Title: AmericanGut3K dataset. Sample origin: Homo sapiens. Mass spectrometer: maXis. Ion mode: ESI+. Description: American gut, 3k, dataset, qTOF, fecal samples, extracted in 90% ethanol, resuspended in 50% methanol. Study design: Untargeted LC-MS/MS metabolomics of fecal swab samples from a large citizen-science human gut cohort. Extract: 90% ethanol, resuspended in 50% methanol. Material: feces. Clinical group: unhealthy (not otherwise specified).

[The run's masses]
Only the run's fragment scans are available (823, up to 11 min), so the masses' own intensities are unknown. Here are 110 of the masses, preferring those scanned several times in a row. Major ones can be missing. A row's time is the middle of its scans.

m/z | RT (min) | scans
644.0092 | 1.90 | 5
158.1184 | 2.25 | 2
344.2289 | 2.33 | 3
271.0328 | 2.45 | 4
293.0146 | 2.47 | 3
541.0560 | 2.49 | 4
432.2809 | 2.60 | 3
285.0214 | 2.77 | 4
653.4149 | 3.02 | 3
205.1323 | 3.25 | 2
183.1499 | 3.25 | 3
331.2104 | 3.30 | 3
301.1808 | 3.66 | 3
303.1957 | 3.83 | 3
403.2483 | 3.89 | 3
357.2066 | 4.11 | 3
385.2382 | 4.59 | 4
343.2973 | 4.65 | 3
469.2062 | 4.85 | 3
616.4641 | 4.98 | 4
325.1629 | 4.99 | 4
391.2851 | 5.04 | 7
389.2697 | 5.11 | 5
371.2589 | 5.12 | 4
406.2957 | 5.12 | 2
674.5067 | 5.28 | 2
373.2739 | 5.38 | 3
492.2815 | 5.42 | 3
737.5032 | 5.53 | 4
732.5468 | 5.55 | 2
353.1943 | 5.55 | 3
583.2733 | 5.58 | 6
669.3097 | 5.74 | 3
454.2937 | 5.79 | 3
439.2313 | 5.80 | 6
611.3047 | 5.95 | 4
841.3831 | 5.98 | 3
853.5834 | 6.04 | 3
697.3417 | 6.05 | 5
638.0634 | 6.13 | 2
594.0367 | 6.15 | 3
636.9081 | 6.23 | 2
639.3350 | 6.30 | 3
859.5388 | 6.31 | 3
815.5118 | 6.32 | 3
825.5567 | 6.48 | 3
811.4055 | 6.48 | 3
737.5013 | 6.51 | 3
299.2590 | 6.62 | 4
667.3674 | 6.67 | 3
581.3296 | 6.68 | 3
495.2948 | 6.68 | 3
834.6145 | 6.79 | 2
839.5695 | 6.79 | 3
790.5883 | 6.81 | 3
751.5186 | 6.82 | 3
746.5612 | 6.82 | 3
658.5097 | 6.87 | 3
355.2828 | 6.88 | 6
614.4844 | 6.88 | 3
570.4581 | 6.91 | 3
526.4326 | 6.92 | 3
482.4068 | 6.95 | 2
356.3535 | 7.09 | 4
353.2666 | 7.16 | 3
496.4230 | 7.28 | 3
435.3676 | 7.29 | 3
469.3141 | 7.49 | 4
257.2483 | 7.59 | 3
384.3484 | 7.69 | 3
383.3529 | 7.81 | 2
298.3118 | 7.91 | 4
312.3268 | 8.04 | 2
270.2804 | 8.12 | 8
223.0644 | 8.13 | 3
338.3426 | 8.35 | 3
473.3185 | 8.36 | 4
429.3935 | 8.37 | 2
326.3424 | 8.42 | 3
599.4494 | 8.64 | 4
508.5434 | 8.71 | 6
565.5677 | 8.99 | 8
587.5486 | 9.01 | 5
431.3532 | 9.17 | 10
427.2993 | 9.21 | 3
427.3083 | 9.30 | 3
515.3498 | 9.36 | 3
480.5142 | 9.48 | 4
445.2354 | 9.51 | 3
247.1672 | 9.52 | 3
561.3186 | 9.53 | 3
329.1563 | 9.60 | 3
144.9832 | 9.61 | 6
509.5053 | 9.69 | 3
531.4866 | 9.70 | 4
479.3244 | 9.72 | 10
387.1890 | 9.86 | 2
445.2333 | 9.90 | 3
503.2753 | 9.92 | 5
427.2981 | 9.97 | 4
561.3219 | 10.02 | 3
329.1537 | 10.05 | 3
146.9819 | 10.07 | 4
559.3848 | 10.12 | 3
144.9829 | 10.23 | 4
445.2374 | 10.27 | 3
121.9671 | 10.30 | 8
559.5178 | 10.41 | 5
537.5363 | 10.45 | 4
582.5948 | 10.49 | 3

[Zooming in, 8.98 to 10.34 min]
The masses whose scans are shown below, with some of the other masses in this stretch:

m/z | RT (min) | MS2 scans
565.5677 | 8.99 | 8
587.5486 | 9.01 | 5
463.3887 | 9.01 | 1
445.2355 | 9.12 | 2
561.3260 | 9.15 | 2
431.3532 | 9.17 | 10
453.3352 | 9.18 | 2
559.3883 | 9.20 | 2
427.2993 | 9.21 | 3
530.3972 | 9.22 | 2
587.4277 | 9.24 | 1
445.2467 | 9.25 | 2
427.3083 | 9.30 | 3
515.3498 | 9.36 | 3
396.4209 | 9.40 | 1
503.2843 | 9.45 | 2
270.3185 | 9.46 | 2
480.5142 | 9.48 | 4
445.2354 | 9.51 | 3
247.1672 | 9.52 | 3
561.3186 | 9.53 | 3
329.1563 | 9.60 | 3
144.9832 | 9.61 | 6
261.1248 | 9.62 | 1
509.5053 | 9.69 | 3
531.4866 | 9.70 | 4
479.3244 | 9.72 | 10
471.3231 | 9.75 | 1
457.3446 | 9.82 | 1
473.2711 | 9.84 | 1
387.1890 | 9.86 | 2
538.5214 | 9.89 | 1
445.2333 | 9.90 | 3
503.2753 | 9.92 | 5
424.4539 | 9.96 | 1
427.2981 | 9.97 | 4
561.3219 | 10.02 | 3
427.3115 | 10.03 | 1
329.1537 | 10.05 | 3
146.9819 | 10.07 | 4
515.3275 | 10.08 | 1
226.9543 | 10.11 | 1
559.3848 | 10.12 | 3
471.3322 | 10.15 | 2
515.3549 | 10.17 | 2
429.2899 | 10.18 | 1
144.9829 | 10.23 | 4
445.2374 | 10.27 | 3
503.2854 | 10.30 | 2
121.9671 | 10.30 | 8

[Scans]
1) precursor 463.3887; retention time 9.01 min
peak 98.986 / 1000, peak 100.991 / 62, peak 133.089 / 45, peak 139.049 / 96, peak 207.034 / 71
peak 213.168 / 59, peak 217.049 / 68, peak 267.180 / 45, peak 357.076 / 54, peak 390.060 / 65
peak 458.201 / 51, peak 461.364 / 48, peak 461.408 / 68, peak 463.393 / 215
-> Tentative composition C26H56O4P+. This scan alone may not settle the call. Some main peaks are unassigned, so the spectrum may be mixed.

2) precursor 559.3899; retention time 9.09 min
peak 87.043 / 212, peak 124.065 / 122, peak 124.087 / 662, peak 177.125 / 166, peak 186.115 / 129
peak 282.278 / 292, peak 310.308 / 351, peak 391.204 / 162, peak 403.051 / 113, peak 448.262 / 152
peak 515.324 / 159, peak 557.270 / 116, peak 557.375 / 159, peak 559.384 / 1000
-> By mass alone: 87.043 C4H7O2+.

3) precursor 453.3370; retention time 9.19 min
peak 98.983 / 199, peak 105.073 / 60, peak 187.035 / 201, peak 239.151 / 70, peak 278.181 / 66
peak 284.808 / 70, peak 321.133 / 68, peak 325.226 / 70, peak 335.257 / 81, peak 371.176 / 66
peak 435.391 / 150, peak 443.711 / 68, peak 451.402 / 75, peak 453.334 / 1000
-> Tentative composition C30H45O3+.

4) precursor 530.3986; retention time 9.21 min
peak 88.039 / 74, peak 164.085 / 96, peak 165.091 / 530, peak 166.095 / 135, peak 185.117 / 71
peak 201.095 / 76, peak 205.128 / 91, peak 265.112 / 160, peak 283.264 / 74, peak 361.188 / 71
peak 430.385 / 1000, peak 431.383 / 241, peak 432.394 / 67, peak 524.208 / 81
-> Tentative composition C34H53NNaO2+. This ion alone may not settle the call. Some main peaks are unassigned, so the spectrum may be mixed.

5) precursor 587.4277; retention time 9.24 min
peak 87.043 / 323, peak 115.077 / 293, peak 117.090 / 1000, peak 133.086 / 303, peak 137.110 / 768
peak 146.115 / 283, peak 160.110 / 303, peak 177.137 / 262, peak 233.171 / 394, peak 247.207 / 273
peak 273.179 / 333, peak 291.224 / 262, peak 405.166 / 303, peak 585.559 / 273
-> Tentative composition C36H59O6+. This scan alone may not settle the call.

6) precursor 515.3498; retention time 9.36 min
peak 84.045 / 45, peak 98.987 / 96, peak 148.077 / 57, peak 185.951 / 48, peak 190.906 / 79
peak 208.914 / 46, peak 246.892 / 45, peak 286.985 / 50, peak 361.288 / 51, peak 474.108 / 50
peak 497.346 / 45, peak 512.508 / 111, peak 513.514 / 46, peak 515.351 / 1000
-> Tentative composition C28H52O6P+. This scan alone may not settle the call.

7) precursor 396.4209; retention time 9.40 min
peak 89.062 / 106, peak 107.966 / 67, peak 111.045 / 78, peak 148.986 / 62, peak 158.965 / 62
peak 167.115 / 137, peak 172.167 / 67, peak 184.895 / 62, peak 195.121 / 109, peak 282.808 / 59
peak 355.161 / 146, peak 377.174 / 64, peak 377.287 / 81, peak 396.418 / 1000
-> Tentative composition C26H54NO+. This scan alone may not settle the call.

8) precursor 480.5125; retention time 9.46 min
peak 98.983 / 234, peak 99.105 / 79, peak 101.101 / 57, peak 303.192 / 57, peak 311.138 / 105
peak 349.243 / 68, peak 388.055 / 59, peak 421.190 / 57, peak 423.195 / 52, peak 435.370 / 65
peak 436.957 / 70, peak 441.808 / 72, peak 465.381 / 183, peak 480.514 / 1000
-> Tentative composition C32H66NO+. This scan alone may not settle the call.

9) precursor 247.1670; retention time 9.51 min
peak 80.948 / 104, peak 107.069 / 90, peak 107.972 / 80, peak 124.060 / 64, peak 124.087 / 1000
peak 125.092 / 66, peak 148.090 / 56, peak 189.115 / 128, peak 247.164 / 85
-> Ion formula C12H19N6+; adduct and structure open. This scan alone may not settle the call. Estimated probability 0.96.
Fragment ions: 247.164 = precursor; 124.087 = C6H10N3+

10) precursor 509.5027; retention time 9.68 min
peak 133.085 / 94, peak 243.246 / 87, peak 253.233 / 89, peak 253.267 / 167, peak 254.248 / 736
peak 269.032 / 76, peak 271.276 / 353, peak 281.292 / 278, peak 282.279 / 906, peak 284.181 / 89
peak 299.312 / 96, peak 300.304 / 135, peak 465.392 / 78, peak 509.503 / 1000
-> Tentative composition C32H65N2O2+. This scan alone may not settle the call. Estimated probability 0.78.
Fragment ions: 509.503 = precursor; 282.279 = C18H36NO+; 254.248 = C16H32NO+
Ranked candidates for C32H64N2O2 [M+H]+: N-[2-(tetradecanoylamino)ethyl]hexadecanamide, CCCCCCCCCCCCCCCC(=O)NCCNC(=O)CCCCCCCCCCCCC 0.09; N-[4-(tetradecanoylamino)butyl]tetradecanamide, CCCCCCCCCCCCCC(=O)NCCCCNC(=O)CCCCCCCCCCCCC 0.03; none of these 0.88

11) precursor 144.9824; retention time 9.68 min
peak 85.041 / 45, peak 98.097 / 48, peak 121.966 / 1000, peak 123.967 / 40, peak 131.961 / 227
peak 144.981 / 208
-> Likely inorganic or metal-containing ion. Estimated probability 0.80.

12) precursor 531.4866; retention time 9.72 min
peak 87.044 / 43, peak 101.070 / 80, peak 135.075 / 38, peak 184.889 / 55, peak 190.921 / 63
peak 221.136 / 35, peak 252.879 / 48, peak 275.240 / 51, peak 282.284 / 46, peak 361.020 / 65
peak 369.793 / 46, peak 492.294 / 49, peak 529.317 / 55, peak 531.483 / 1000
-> Tentative composition C32H64N2NaO2+. This ion alone may not settle the call.

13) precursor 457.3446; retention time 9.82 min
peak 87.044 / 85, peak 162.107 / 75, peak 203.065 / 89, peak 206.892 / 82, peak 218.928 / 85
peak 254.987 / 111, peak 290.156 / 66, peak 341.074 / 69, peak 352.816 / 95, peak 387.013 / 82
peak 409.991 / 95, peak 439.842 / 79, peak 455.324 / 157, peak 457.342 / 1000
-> Tentative composition C28H45N2O3+. This scan alone may not settle the call.

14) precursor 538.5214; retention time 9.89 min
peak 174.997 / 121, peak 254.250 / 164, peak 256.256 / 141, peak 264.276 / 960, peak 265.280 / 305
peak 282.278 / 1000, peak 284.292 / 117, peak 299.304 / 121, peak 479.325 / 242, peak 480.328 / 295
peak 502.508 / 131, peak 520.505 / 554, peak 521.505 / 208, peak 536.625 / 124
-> Likely the lipid Cer 34:1;O2 (C34H67NO3, [M+H]+). Some main peaks are unassigned, so the spectrum may be mixed.

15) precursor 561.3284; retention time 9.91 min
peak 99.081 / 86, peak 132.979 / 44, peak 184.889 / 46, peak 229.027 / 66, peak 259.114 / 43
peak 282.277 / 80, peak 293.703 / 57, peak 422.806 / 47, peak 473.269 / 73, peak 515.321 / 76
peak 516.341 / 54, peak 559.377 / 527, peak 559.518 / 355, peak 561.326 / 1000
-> Precursor loses CH2O2 to 515.321. By mass alone: 99.081 C6H11O+.

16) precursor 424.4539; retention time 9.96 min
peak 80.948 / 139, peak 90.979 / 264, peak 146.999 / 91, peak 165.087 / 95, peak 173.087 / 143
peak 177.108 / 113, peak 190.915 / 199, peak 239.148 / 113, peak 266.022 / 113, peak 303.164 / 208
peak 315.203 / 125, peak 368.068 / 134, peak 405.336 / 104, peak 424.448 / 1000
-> Tentative composition C28H58NO+. This scan alone may not settle the call. Some main peaks are unassigned, so the spectrum may be mixed.

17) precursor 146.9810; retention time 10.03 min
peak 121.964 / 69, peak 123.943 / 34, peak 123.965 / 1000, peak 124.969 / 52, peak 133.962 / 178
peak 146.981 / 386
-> Likely inorganic or metal-containing ion. Estimated probability 0.80.

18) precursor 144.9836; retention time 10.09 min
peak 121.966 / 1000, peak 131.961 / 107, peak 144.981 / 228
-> Tentative composition C5H2N2NaS+. This scan alone may not settle the call. Some main peaks are unassigned, so the spectrum may be mixed.

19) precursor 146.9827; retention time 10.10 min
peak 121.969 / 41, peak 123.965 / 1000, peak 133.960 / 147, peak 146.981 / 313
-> Likely inorganic or metal-containing ion. Estimated probability 0.80.

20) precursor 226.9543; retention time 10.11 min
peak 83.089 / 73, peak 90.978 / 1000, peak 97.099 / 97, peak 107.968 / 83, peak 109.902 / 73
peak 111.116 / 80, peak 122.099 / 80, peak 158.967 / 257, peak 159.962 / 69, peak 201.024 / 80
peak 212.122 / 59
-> Likely salt cluster ion. Estimated probability 0.97.

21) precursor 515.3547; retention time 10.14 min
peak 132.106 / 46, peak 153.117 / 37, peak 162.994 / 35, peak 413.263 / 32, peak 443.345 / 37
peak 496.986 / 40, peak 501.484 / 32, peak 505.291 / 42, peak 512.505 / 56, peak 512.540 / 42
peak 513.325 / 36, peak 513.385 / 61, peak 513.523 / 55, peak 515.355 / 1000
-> Tentative composition C28H51O8+. This scan alone may not settle the call.

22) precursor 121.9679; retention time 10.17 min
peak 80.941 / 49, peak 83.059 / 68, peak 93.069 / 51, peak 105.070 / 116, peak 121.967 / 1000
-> Likely inorganic or metal-containing ion. This scan alone may not settle the call. Estimated probability 0.59.

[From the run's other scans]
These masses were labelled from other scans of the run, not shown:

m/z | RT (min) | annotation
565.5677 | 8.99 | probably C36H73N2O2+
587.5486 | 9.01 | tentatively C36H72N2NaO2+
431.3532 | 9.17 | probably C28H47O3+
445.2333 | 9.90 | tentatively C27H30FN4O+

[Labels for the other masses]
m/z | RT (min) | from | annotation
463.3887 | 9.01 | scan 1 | tentatively C26H56O4P+ (the spectrum may be mixed)
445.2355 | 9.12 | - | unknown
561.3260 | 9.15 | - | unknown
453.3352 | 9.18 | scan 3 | tentatively C30H45O3+
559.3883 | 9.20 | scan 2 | unknown
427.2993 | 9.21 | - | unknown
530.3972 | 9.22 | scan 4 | tentatively C34H53NNaO2+ (the spectrum may be mixed)
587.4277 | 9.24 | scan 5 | tentatively C36H59O6+
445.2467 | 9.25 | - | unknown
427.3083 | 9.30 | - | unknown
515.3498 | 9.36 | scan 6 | tentatively C28H52O6P+
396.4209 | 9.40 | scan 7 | tentatively C26H54NO+
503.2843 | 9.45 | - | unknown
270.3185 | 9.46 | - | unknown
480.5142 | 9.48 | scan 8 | tentatively C32H66NO+
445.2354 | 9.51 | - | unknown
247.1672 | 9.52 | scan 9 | probably C12H19N6+
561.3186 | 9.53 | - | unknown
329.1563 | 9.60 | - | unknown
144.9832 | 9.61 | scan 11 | probably an inorganic or metal-containing ion
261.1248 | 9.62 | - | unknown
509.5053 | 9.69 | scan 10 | tentatively C32H65N2O2+
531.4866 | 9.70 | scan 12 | tentatively C32H64N2NaO2+
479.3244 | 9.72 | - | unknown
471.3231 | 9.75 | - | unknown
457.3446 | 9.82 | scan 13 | tentatively C28H45N2O3+
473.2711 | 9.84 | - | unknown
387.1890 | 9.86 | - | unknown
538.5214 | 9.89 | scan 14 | likely Cer 34:1;O2, C34H67NO3 [M+H]+ (the spectrum may be mixed)
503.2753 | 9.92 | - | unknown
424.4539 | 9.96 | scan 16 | tentatively C28H58NO+ (the spectrum may be mixed)
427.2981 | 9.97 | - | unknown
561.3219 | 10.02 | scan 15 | unknown
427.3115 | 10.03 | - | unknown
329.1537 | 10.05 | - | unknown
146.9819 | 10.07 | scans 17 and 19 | probably an inorganic or metal-containing ion
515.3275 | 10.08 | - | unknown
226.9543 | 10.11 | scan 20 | probably a salt cluster ion
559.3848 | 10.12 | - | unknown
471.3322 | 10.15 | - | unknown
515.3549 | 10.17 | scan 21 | tentatively C28H51O8+
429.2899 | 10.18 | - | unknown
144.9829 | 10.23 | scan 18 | tentatively C5H2N2NaS+ (the spectrum may be mixed)
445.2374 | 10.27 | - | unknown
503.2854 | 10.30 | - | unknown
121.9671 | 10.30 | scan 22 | probably an inorganic or metal-containing ion